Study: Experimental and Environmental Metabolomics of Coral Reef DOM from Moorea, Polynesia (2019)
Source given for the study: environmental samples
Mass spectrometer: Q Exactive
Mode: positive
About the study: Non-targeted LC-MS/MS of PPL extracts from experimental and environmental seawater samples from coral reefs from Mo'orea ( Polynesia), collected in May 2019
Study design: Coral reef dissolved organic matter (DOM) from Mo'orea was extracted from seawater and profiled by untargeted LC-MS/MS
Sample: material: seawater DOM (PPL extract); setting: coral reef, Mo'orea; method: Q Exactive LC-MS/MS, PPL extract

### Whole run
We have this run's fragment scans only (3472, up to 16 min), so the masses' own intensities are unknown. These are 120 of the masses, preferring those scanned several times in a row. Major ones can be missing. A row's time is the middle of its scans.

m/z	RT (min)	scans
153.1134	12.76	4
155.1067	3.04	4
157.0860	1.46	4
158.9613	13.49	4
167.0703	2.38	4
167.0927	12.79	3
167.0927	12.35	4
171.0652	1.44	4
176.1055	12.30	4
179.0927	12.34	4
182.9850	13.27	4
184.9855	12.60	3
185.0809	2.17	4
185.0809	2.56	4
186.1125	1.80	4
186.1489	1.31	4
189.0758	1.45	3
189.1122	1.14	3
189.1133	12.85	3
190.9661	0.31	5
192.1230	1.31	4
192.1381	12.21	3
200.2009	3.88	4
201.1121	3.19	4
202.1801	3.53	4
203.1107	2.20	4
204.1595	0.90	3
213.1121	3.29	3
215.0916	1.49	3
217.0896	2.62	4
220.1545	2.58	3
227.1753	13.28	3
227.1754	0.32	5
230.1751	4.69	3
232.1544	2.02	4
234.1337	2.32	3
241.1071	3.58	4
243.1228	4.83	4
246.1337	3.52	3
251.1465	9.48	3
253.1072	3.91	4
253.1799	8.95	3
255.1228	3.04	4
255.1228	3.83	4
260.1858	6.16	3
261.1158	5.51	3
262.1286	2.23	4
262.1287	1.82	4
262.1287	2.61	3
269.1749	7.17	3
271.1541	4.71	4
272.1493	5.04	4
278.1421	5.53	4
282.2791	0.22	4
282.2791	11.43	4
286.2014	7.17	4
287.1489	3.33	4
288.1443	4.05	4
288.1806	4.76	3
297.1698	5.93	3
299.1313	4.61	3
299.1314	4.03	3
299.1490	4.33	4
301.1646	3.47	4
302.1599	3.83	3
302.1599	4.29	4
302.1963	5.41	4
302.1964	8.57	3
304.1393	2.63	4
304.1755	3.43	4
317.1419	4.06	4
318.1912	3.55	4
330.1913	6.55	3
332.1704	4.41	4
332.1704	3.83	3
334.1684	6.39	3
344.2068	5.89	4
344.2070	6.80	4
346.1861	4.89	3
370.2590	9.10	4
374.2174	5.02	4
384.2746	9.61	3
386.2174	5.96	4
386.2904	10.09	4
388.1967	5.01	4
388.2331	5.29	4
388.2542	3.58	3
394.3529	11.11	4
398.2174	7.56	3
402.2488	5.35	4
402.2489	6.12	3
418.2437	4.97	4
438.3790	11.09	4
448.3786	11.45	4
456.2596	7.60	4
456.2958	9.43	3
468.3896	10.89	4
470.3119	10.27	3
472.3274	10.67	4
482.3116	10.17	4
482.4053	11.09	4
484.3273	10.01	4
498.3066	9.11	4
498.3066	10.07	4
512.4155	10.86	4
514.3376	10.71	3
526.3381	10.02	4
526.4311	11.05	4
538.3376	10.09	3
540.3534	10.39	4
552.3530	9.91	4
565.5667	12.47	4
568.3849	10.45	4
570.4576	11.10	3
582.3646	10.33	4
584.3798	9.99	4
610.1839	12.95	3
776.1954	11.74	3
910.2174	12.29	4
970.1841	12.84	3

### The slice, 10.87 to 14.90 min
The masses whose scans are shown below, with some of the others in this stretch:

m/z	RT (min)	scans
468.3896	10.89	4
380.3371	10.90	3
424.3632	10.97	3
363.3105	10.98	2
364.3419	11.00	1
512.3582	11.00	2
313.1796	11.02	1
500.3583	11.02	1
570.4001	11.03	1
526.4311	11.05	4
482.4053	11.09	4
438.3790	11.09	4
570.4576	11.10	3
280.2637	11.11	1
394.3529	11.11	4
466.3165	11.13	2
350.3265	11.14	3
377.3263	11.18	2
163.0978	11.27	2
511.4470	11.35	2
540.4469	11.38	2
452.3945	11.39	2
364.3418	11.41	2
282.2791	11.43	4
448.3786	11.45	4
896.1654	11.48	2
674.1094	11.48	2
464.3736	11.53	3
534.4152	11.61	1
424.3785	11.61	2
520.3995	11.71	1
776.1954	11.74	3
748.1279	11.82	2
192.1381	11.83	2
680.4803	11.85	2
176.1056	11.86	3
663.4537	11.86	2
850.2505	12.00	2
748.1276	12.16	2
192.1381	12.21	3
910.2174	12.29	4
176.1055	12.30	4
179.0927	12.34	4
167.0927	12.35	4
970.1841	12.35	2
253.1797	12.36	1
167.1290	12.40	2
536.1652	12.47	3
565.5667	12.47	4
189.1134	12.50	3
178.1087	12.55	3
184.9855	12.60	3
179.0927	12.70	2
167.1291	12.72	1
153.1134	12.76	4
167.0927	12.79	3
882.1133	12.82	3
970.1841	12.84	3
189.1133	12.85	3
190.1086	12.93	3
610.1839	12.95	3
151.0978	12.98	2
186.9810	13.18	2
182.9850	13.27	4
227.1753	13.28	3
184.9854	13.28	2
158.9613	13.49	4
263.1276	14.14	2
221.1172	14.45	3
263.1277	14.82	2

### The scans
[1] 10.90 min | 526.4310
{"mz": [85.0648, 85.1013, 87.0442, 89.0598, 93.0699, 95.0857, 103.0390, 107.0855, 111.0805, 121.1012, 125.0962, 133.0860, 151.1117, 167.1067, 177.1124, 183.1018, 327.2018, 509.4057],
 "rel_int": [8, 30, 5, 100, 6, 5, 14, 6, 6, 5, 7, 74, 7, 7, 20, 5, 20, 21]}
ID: C27H60NO8+; most likely C27H56O8 as [M+NH4]+. No structure assigned. Likely class: Organooxygen compounds.
Assigned peaks:
- 85.0648 C5H9O+
- 85.1013 C6H13+
- 87.0442 C4H7O2+
- 93.0699 C7H9+
- 95.0857 C7H11+
- 103.0390 C4H7O3+
- 107.0855 C8H11+
- 111.0805 C7H11O+
- 151.1117 C10H15O+
- 327.2018 C14H31O8+
- 509.4057 C27H57O8+ (NH3 lost)

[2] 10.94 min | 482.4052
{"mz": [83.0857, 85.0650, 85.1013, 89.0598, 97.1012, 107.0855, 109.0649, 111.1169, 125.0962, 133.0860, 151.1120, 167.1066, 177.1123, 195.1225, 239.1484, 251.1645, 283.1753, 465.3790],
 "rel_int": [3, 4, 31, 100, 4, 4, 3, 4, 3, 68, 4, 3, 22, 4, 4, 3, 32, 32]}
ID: C25H56NO7+; most likely C25H52O7 as [M+NH4]+. No structure assigned. Likely class: Organooxygen compounds.
Assigned peaks:
- 85.0650 C5H9O+
- 85.1013 C6H13+
- 97.1012 C7H13+
- 195.1225 C8H19O5+
- 283.1753 C12H27O7+
- 465.3790 C25H53O7+ (NH3 lost)

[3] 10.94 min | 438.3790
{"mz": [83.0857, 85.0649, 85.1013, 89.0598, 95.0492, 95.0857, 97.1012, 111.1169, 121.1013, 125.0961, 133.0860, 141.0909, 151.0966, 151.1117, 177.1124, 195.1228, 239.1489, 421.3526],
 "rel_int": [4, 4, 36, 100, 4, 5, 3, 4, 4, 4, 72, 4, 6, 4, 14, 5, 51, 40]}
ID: C23H52NO6+; most likely C23H48O6 as [M+NH4]+. No structure assigned. Likely class: Organooxygen compounds.
Assigned peaks:
- 85.1013 C6H13+
- 95.0857 C7H11+
- 151.0966 C6H15O4+
- 195.1228 C8H19O5+
- 239.1489 C10H23O6+
- 421.3526 C23H49O6+ (NH3 lost)

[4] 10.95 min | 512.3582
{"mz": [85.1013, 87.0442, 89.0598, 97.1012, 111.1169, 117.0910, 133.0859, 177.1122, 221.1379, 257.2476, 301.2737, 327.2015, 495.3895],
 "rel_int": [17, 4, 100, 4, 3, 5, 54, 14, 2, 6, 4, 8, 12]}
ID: Best ion formula, uncertain: C28H50NO7+. This scan alone may not settle the call.
Ranked candidates for C28H46O7 [M+NH4]+:
- 14% Pladienolide A, CCC(O)C(C)C1OC1CC(C)C=CC=C(C)C1OC(=O)CC(O)CCC(C)(O)C(O)C=CC1C
- 8% CCC(O)C(C)C1OC1CC(C)C=CC=CC1OC(=O)C(C)C(O)CCC(C)(O)C(O)C=CC1C
- 6% CCC(O)C(C)C1OC1CC(C)C=CC=C(C)C1OC(=O)CC(O)CCC(C)(O)CCC(=O)C1C
- 72% something else
Assigned peaks:
- 85.1013 C6H13+
- 97.1012 C7H13+
- 117.0910 C6H13O2+
- 257.2476 C16H33O2+

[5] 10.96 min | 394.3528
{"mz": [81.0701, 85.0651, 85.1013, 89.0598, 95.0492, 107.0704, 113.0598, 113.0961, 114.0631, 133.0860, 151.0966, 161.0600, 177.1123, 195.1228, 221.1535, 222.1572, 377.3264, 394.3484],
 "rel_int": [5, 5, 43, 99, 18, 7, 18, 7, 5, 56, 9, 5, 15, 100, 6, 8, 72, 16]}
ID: C21H48NO5+; most likely C21H44O5 as [M+NH4]+. No structure assigned. Likely class: Organooxygen compounds.
Ranked candidates for C21H44O5 [M+NH4]+:
- 39% 2-[2-[2-(2-tridecoxyethoxy)ethoxy]ethoxy]ethanol, CCCCCCCCCCCCCOCCOCCOCCOCCO
- 11% 2-[2-[2-[2-(11-methyldodecoxy)ethoxy]ethoxy]ethoxy]ethanol, CC(C)CCCCCCCCCCOCCOCCOCCOCCO
- 3% CCCCCCCCCC(C)CCOCCOCCOCCOCCO (in silico)
- 47% something else
Assigned peaks:
- 81.0701 C6H9+
- 85.0651 C5H9O+
- 85.1013 C6H13+
- 95.0492 C6H7O+
- 107.0704 C4H11O3+
- 113.0598 C6H9O2+
- 113.0961 C7H13O+
- 151.0966 C6H15O4+
- 195.1228 C8H19O5+
- 377.3264 C21H45O5+ (NH3 lost)
- 394.3484 C21H48NO5+ precursor

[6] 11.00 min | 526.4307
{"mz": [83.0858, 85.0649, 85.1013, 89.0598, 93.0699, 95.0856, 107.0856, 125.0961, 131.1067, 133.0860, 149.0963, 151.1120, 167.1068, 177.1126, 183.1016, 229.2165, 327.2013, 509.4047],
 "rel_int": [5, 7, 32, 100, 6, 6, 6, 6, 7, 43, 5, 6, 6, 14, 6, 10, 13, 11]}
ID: C27H60NO8+; most likely C27H56O8 as [M+NH4]+. No structure assigned. Likely class: Organooxygen compounds. This scan alone may not settle the call.
Ranked candidates for C27H56O8 [M+NH4]+:
- 10% CCCCCCCCCCOCCOCCOCCOCCOCCOCCOCCOC(C)C
- 90% something else
Assigned peaks:
- 83.0858 C6H11+
- 85.0649 C5H9O+
- 85.1013 C6H13+
- 93.0699 C7H9+
- 95.0856 C7H11+
- 107.0856 C8H11+
- 131.1067 C7H15O2+
- 151.1120 C10H15O+
- 229.2165 C14H29O2+
- 327.2013 C14H31O8+
- 509.4047 C27H57O8+ (NH3 lost)

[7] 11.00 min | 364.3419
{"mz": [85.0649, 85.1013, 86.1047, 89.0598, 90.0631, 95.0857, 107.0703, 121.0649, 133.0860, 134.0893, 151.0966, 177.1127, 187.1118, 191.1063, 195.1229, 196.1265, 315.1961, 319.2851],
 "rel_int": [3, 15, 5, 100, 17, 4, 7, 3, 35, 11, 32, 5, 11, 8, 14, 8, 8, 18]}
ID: Tentatively 2-[2-(2-tetradecoxyethoxy)ethoxy]ethanol, CCCCCCCCCCCCCCOCCOCCOCCO or a related isomer (C20H42O4, [M+NH4]+). Likely class: Organooxygen compounds.
Assigned peaks:
- 85.1013 C6H13+
- 107.0703 C4H11O3+
- 151.0966 C6H15O4+
- 319.2851 C18H39O4+ (C2H7N lost)

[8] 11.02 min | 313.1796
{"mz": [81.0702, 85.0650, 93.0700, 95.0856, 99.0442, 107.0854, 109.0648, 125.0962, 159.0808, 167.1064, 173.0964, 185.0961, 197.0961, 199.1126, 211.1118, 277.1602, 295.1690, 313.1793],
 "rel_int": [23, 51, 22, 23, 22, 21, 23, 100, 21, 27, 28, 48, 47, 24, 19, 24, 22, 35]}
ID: The ion is C20H25O3+.
Assigned peaks:
- 81.0702 C6H9+
- 85.0650 C5H9O+
- 93.0700 C7H9+
- 95.0856 C7H11+
- 99.0442 C5H7O2+
- 107.0854 C8H11+
- 109.0648 C7H9O+
- 159.0808 C11H11O+
- 173.0964 C12H13O+
- 185.0961 C13H13O+
- 197.0961 C14H13O+
- 199.1126 C14H15O+
- 211.1118 C15H15O+
- 295.1690 C20H23O2+ (H2O lost)
- 313.1793 C20H25O3+ precursor

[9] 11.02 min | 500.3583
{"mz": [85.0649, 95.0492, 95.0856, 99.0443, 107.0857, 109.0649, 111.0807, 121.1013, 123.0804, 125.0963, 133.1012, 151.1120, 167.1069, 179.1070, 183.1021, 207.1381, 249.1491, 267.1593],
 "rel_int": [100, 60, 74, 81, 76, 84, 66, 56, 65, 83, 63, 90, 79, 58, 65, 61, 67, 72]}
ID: C27H50NO7+; most likely C27H46O7 as [M+NH4]+. No structure assigned.
Assigned peaks:
- 85.0649 C5H9O+
- 95.0492 C6H7O+
- 95.0856 C7H11+
- 99.0443 C5H7O2+
- 107.0857 C8H11+
- 109.0649 C7H9O+
- 111.0807 C7H11O+
- 151.1120 C10H15O+
- 179.1070 C11H15O2+
- 207.1381 C13H19O2+
- 249.1491 C15H21O3+
- 267.1593 C15H23O4+

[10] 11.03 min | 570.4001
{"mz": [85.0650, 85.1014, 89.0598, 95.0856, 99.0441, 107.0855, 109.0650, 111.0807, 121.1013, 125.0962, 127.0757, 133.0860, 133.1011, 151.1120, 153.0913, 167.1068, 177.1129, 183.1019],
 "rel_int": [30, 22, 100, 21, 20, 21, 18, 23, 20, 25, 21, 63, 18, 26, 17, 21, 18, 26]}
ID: Best ion formula, uncertain: C31H56NO8+.
Assigned peaks:
- 85.0650 C5H9O+
- 85.1014 C6H13+
- 95.0856 C7H11+
- 99.0441 C5H7O2+
- 107.0855 C8H11+
- 109.0650 C7H9O+
- 111.0807 C7H11O+
- 151.1120 C10H15O+

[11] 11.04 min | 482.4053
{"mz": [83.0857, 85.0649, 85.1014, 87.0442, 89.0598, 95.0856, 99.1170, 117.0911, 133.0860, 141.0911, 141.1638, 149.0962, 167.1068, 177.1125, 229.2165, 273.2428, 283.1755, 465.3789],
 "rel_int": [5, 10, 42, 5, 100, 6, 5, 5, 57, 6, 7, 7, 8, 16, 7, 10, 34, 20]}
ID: C25H56NO7+; most likely C25H52O7 as [M+NH4]+. No structure assigned. Likely class: Organooxygen compounds.
Assigned peaks:
- 83.0857 C6H11+
- 85.0649 C5H9O+
- 85.1014 C6H13+
- 87.0442 C4H7O2+
- 95.0856 C7H11+
- 99.1170 C7H15+
- 117.0911 C6H13O2+
- 141.0911 C8H13O2+
- 141.1638 C10H21+
- 229.2165 C14H29O2+
- 283.1755 C12H27O7+
- 465.3789 C25H53O7+ (NH3 lost)

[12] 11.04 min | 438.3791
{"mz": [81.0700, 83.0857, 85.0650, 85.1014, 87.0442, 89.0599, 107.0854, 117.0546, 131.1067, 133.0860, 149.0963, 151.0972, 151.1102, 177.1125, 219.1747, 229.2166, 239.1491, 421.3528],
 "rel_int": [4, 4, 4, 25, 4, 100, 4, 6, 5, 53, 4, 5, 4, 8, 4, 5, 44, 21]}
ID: C23H52NO6+; most likely C23H48O6 as [M+NH4]+. No structure assigned. Likely class: Organooxygen compounds.
Assigned peaks:
- 85.1014 C6H13+
- 107.0854 C8H11+
- 117.0546 C5H9O3+
- 131.1067 C7H15O2+
- 151.0972 C6H15O4+
- 219.1747 C15H23O+
- 229.2166 C14H29O2+
- 239.1491 C10H23O6+
- 421.3528 C23H49O6+ (NH3 lost)

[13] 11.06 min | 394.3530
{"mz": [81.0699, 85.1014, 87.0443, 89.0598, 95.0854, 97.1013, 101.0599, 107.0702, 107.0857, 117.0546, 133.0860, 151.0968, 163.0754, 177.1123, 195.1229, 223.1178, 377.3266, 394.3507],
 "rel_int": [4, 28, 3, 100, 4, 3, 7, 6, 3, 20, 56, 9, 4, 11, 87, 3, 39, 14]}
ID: C21H48NO5+; most likely C21H44O5 as [M+NH4]+. No structure assigned. Likely class: Organooxygen compounds.
Ranked candidates for C21H44O5 [M+NH4]+:
- 13% 2-[2-[2-(2-tridecoxyethoxy)ethoxy]ethoxy]ethanol, CCCCCCCCCCCCCOCCOCCOCCOCCO
- 6% 2-[2-[2-(2-tridecan-7-yloxyethoxy)ethoxy]ethoxy]ethanol, CCCCCCC(CCCCCC)OCCOCCOCCOCCO
- 4% CCCCCCCCCCCC(C)OCCOCCOCCOCCO (in silico)
- 77% something else
Assigned peaks:
- 85.1014 C6H13+
- 95.0854 C7H11+
- 101.0599 C5H9O2+
- 107.0702 C4H11O3+
- 117.0546 C5H9O3+
- 151.0968 C6H15O4+
- 195.1229 C8H19O5+
- 377.3266 C21H45O5+ (NH3 lost)
- 394.3507 C21H48NO5+ precursor

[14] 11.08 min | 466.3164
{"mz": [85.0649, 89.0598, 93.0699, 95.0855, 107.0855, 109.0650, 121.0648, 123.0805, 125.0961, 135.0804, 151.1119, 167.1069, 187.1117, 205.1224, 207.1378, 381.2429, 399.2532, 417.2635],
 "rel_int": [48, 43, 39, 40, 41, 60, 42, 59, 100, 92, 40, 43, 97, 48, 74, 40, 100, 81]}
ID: The ion is C26H44NO6+.
Assigned peaks:
- 85.0649 C5H9O+
- 93.0699 C7H9+
- 95.0855 C7H11+
- 107.0855 C8H11+
- 109.0650 C7H9O+
- 151.1119 C10H15O+
- 187.1117 C13H15O+
- 205.1224 C13H17O2+
- 207.1378 C13H19O2+
- 381.2429 C25H33O3+
- 399.2532 C25H35O4+
- 417.2635 C25H37O5+

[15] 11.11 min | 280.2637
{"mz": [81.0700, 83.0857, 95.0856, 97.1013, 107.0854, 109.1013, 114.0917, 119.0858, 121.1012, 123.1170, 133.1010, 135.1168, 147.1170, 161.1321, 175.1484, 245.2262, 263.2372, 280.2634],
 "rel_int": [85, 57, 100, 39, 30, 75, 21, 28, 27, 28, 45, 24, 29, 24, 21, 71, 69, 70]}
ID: The ion is C18H34NO+. Likely class: Fatty Acyls.
Assigned peaks:
- 81.0700 C6H9+
- 83.0857 C6H11+
- 95.0856 C7H11+
- 97.1013 C7H13+
- 107.0854 C8H11+
- 109.1013 C8H13+
- 114.0917 C6H12NO+
- 119.0858 C9H11+
- 123.1170 C9H15+
- 135.1168 C10H15+
- 147.1170 C11H15+
- 245.2262 C18H29+ (H2O + NH3 lost)
- 263.2372 C18H31O+ (NH3 lost)
- 280.2634 C18H34NO+ precursor

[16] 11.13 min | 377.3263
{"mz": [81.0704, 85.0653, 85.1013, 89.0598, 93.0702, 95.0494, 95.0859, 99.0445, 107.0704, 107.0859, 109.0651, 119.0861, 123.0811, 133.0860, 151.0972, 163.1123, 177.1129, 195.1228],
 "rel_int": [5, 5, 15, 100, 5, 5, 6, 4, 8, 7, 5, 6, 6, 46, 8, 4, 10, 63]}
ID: Elutes with scan 5, and the two masses fit one molecule, C21H44O5, as [M+NH4]+ there and [M+H]+ here. Tentatively 2-[2-[2-(2-tridecoxyethoxy)ethoxy]ethoxy]ethanol, CCCCCCCCCCCCCOCCOCCOCCOCCO or a related isomer (C21H44O5, [M+H]+). Likely class: Organooxygen compounds.
Assigned peaks:
- 81.0704 C6H9+
- 85.0653 C5H9O+
- 85.1013 C6H13+
- 93.0702 C7H9+
- 95.0494 C6H7O+
- 95.0859 C7H11+
- 99.0445 C5H7O2+
- 107.0704 C4H11O3+
- 107.0859 C8H11+
- 109.0651 C7H9O+
- 119.0861 C9H11+
- 151.0972 C6H15O4+
- 163.1123 C11H15O+
- 195.1228 C8H19O5+

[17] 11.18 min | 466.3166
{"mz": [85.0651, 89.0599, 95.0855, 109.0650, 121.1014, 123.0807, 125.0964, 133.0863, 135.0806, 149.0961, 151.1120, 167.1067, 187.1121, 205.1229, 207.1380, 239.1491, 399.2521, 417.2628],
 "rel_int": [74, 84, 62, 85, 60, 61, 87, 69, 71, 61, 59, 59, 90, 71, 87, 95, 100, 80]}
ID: The ion is C26H44NO6+.
Assigned peaks:
- 85.0651 C5H9O+
- 95.0855 C7H11+
- 109.0650 C7H9O+
- 151.1120 C10H15O+
- 187.1121 C13H15O+
- 205.1229 C13H17O2+
- 207.1380 C13H19O2+
- 239.1491 C10H23O6+
- 399.2521 C25H35O4+
- 417.2628 C25H37O5+

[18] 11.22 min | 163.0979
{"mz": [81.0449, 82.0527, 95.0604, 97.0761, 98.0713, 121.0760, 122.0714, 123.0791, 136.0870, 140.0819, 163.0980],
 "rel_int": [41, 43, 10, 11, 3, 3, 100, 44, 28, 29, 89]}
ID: The ion is C8H11N4+.
Assigned peaks:
- 81.0449 C4H5N2+ (C4H6N2 lost)
- 95.0604 C5H7N2+ (C3H4N2 lost)
- 97.0761 C5H9N2+ (C3H2N2 lost)
- 122.0714 C6H8N3+ (C2H3N lost)
- 136.0870 C7H10N3+ (HCN lost)
- 163.0980 C8H11N4+ precursor

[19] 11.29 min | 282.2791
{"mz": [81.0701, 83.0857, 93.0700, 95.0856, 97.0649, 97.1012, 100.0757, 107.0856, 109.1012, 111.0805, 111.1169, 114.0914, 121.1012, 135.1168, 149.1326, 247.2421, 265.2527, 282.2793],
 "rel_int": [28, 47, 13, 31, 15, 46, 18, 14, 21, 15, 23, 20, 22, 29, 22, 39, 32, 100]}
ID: The ion is C18H36NO+. Likely class: Fatty Acyls.
Assigned peaks:
- 81.0701 C6H9+
- 83.0857 C6H11+
- 93.0700 C7H9+
- 95.0856 C7H11+
- 97.0649 C6H9O+
- 97.1012 C7H13+
- 100.0757 C5H10NO+
- 107.0856 C8H11+
- 109.1012 C8H13+
- 111.0805 C7H11O+
- 111.1169 C8H15+
- 114.0914 C6H12NO+
- 135.1168 C10H15+
- 149.1326 C11H17+
- 247.2421 C18H31+ (H2O + NH3 lost)
- 265.2527 C18H33O+ (NH3 lost)
- 282.2793 C18H36NO+ precursor

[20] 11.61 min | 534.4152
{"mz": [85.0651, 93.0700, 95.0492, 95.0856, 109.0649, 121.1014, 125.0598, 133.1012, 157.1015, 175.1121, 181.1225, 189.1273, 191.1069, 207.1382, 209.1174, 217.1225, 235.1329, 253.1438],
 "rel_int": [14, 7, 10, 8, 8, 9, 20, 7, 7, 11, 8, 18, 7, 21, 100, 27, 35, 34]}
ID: Best ion formula, uncertain: C32H56NO5+.
Assigned peaks:
- 85.0651 C5H9O+
- 93.0700 C7H9+
- 95.0492 C6H7O+
- 95.0856 C7H11+
- 109.0649 C7H9O+
- 157.1015 C12H13+
- 175.1121 C12H15O+
- 181.1225 C11H17O2+
- 189.1273 C13H17O+
- 191.1069 C12H15O2+
- 207.1382 C13H19O2+
- 209.1174 C12H17O3+
- 217.1225 C14H17O2+
- 235.1329 C14H19O3+
- 253.1438 C14H21O4+

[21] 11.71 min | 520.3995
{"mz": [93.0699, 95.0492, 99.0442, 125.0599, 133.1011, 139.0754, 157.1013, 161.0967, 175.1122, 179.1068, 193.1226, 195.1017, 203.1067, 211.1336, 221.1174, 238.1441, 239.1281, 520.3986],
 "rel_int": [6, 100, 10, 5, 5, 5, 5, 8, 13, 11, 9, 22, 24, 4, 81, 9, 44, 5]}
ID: Best ion formula, uncertain: C31H54NO5+.
Assigned peaks:
- 93.0699 C7H9+
- 95.0492 C6H7O+
- 99.0442 C5H7O2+
- 157.1013 C12H13+
- 161.0967 C11H13O+
- 175.1122 C12H15O+
- 179.1068 C11H15O2+
- 193.1226 C12H17O2+
- 195.1017 C11H15O3+
- 203.1067 C13H15O2+
- 211.1336 C12H19O3+
- 221.1174 C13H17O3+
- 238.1441 C13H20NO3+
- 239.1281 C13H19O4+
- 520.3986 C31H54NO5+ precursor

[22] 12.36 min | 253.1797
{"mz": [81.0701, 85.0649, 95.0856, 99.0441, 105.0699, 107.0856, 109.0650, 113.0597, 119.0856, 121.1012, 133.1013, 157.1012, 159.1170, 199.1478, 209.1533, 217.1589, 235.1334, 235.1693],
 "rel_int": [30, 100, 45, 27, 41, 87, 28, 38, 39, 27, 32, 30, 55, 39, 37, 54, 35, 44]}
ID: The ion is C15H25O3+.
Assigned peaks:
- 81.0701 C6H9+
- 85.0649 C5H9O+
- 95.0856 C7H11+
- 99.0441 C5H7O2+
- 105.0699 C8H9+
- 107.0856 C8H11+
- 109.0650 C7H9O+
- 113.0597 C6H9O2+
- 119.0856 C9H11+
- 157.1012 C12H13+
- 159.1170 C12H15+
- 199.1478 C15H19+ (3 H2O lost)
- 209.1533 C13H21O2+ (C2H4O lost)
- 217.1589 C15H21O+ (2 H2O lost)
- 235.1693 C15H23O2+ (H2O lost)

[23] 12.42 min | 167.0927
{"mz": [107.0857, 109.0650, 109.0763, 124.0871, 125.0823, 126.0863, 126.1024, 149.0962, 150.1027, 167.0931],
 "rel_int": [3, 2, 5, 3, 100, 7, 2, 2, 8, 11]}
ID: C7H11N4O+; most likely C7H10N4O as [M+H]+. No structure assigned. Likely class: Organonitrogen compounds.
Ranked candidates for C7H10N4O [M+H]+:
- 6% CC(=O)Nc1nc(C)nc(C)n1 (in silico)
- 5% CC(=O)Nc1nnc(C)c(C)n1 (in silico)
- 4% N-[6-(methylamino)pyrimidin-4-yl]acetamide, CNc1cc(NC(C)=O)ncn1
- 85% something else
Assigned peaks:
- 109.0763 C6H9N2+ (CH2N2O lost)
- 125.0823 C5H9N4+ (C2H2O lost)
- 167.0931 C7H11N4O+ precursor

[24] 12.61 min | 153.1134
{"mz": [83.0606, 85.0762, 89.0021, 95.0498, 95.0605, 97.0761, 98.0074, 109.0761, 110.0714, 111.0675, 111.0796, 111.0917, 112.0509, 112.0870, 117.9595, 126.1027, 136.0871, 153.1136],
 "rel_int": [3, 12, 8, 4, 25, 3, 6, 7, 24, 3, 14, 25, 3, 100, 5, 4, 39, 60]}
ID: The ion is C7H13N4+.
Assigned peaks:
- 85.0762 C4H9N2+ (C3H4N2 lost)
- 95.0605 C5H7N2+ (C2H6N2 lost)
- 109.0761 C6H9N2+ (CH4N2 lost)
- 110.0714 C5H8N3+ (C2H5N lost)
- 111.0917 C6H11N2+ (CH2N2 lost)
- 112.0870 C5H10N3+ (C2H3N lost)
- 136.0871 C7H10N3+ (NH3 lost)
- 153.1136 C7H13N4+ precursor

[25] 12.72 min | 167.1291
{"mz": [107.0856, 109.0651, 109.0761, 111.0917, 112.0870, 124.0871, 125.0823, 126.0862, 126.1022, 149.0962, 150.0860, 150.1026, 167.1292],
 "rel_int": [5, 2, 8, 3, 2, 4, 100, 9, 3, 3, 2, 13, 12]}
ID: C8H15N4+; most likely C8H14N4 as [M+H]+. No structure assigned.
Assigned peaks:
- 109.0761 C6H9N2+ (C2H6N2 lost)
- 125.0823 C5H9N4+ (C3H6 lost)
- 150.1026 C8H12N3+ (NH3 lost)
- 167.1292 C8H15N4+ precursor

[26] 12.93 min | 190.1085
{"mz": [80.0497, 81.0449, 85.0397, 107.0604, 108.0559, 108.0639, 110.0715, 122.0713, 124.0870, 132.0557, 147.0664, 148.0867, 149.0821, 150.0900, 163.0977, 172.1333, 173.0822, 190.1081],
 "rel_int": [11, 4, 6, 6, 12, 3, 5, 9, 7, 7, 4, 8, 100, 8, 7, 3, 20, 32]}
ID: The ion is C9H12N5+.
Assigned peaks:
- 80.0497 C5H6N+
- 107.0604 C6H7N2+ (C3H5N3 lost)
- 108.0559 C5H6N3+ (C4H6N2 lost)
- 110.0715 C5H8N3+ (C4H4N2 lost)
- 122.0713 C6H8N3+ (C3H4N2 lost)
- 124.0870 C6H10N3+ (C3H2N2 lost)
- 132.0557 C7H6N3+ (C2H6N2 lost)
- 148.0867 C8H10N3+ (CH2N2 lost)
- 149.0821 C7H9N4+ (C2H3N lost)
- 163.0977 C8H11N4+ (HCN lost)
- 173.0822 C9H9N4+ (NH3 lost)
- 190.1081 C9H12N5+ precursor

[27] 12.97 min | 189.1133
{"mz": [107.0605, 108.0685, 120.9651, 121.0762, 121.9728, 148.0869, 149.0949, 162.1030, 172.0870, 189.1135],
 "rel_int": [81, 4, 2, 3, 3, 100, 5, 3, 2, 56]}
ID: The ion is C10H13N4+.
Assigned peaks:
- 107.0605 C6H7N2+ (C4H6N2 lost)
- 148.0869 C8H10N3+ (C2H3N lost)
- 189.1135 C10H13N4+ precursor

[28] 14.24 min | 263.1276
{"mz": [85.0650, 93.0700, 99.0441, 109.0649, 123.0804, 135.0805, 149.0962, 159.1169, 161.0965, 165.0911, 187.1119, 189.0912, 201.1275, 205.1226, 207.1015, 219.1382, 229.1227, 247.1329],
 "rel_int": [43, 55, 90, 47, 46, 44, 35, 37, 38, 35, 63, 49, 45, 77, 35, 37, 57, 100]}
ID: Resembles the [M+H-H2O]+ spectrum of artemisinin (CC1CCC2C(C)C(=O)OC3OC4(C)CCC1C32OO4, m/z 265.1434); the precursor differs by -H2. 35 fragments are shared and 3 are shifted. Ion formula C15H19O4+. The scaffold is a hypothesis.
Assigned peaks:
- 93.0700 C7H9+
- 99.0441 C5H7O2+
- 109.0649 C7H9O+
- 159.1169 C12H15+
- 161.0965 C11H13O+
- 187.1119 C13H15O+ (C2H4O3 lost)
- 189.0912 C12H13O2+ (C3H6O2 lost)
- 201.1275 C14H17O+ (CH2O3 lost)
- 205.1226 C13H17O2+ (C2H2O2 lost)
- 207.1015 C12H15O3+ (C3H4O lost)
- 219.1382 C14H19O2+ (CO2 lost)

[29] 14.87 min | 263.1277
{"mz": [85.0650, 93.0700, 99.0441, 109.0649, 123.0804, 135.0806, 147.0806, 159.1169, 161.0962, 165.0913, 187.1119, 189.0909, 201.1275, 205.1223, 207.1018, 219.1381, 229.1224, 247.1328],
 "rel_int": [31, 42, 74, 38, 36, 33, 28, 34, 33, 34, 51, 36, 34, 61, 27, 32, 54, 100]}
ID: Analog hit: artemisinin | CC1CCC2C(C)C(=O)OC3OC4(C)CCC1C32OO4 | [M+H-H2O]+ | delta -2.0157 | -H2. (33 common, 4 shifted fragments) Ion formula C15H19O4+. The scaffold is a hypothesis.
Assigned peaks:
- 93.0700 C7H9+
- 99.0441 C5H7O2+
- 109.0649 C7H9O+
- 147.0806 C10H11O+
- 159.1169 C12H15+
- 161.0962 C11H13O+
- 187.1119 C13H15O+ (C2H4O3 lost)
- 189.0909 C12H13O2+ (C3H6O2 lost)
- 201.1275 C14H17O+ (CH2O3 lost)
- 205.1223 C13H17O2+ (C2H2O2 lost)
- 207.1018 C12H15O3+ (C3H4O lost)
- 219.1381 C14H19O2+ (CO2 lost)

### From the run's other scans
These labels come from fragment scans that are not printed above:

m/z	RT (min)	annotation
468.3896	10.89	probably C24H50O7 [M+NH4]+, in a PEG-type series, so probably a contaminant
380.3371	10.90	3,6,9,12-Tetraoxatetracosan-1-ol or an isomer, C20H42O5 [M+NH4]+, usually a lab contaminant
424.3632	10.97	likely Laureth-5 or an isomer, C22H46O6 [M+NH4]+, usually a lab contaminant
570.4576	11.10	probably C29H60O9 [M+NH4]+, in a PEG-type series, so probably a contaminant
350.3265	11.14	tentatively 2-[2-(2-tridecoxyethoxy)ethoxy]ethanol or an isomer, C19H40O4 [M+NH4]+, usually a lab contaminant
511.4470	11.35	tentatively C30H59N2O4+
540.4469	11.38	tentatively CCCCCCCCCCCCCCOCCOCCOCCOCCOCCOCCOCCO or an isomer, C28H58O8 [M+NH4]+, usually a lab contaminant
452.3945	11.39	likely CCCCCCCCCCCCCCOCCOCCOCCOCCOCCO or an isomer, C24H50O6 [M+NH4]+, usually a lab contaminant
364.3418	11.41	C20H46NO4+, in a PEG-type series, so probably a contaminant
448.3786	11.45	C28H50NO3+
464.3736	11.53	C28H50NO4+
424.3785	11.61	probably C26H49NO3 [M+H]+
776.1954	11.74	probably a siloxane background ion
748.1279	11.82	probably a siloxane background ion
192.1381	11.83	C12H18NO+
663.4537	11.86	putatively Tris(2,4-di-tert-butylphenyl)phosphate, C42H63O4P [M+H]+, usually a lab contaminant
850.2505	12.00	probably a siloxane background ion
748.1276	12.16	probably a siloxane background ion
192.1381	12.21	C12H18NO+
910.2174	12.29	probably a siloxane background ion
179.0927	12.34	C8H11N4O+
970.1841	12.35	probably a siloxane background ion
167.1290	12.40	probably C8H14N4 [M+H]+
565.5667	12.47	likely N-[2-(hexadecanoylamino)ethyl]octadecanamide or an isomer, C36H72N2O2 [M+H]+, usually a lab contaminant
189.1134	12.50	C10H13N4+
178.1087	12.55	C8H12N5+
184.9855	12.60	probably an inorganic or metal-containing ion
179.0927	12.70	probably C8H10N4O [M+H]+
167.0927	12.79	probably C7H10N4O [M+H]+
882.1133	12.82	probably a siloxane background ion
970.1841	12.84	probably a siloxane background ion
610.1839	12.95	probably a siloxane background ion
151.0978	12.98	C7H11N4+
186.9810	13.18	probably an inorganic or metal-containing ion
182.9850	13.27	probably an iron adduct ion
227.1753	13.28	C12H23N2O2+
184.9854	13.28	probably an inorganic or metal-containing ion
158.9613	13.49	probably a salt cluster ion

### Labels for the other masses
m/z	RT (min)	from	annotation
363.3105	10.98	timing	probably [M+H]+ of the molecule that gives 380.3371 (3,6,9,12-Tetraoxatetracosan-1-ol or an isomer), usually a lab contaminant
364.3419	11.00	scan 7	tentatively 2-[2-(2-tetradecoxyethoxy)ethoxy]ethanol or an isomer, C20H42O4 [M+NH4]+, usually a lab contaminant
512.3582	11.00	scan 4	tentatively C28H50NO7+
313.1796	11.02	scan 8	C20H25O3+
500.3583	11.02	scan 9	probably C27H46O7 [M+NH4]+
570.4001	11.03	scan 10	tentatively C31H56NO8+
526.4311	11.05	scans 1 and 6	probably C27H56O8 [M+NH4]+, in a PEG-type series, so probably a contaminant
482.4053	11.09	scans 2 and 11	probably C25H52O7 [M+NH4]+, in a PEG-type series, so probably a contaminant
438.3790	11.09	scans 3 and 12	probably C23H48O6 [M+NH4]+, in a PEG-type series, so probably a contaminant
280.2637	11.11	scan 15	C18H34NO+
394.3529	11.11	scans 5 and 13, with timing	probably [M+NH4]+ of the molecule that gives 377.3263 (C21H44O5), usually a lab contaminant
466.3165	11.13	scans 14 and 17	C26H44NO6+
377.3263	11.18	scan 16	tentatively 2-[2-[2-(2-tridecoxyethoxy)ethoxy]ethoxy]ethanol or an isomer, C21H44O5 [M+H]+, usually a lab contaminant
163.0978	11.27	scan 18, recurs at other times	C8H11N4+ (perhaps background, or a peak's tail)
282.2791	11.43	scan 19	C18H36NO+
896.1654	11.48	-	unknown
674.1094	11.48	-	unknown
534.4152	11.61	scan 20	tentatively C32H56NO5+
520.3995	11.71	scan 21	tentatively C31H54NO5+
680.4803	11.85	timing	probably [M+NH4]+ of the molecule that gives 663.4537 (putatively Tris(2,4-di-tert-butylphenyl)phosphate), usually a lab contaminant
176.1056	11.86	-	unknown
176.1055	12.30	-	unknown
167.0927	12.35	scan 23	probably C7H10N4O [M+H]+
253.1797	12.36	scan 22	C15H25O3+
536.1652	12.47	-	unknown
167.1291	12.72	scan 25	probably C8H14N4 [M+H]+
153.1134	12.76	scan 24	C7H13N4+
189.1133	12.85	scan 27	C10H13N4+
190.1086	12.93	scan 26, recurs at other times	C9H12N5+ (perhaps background, or a peak's tail)
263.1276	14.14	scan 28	C15H19O4+
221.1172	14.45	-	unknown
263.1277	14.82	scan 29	C15H19O4+

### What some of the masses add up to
- At 10.90 min, 2 masses probably come from one molecule, 3,6,9,12-Tetraoxatetracosan-1-ol or an isomer (C20H42O5), usually a lab contaminant: 380.3371 [M+NH4]+ and 363.3105 [M+H]+.
- At 11.18 min, 2 masses probably come from one molecule, tentatively 2-[2-[2-(2-tridecoxyethoxy)ethoxy]ethoxy]ethanol or an isomer (C21H44O5), usually a lab contaminant: 377.3263 [M+H]+ and 394.3529 [M+NH4]+.
- At 11.86 min, 2 masses probably come from one molecule, putatively Tris(2,4-di-tert-butylphenyl)phosphate (C42H63O4P), usually a lab contaminant: 663.4537 [M+H]+ and 680.4803 [M+NH4]+.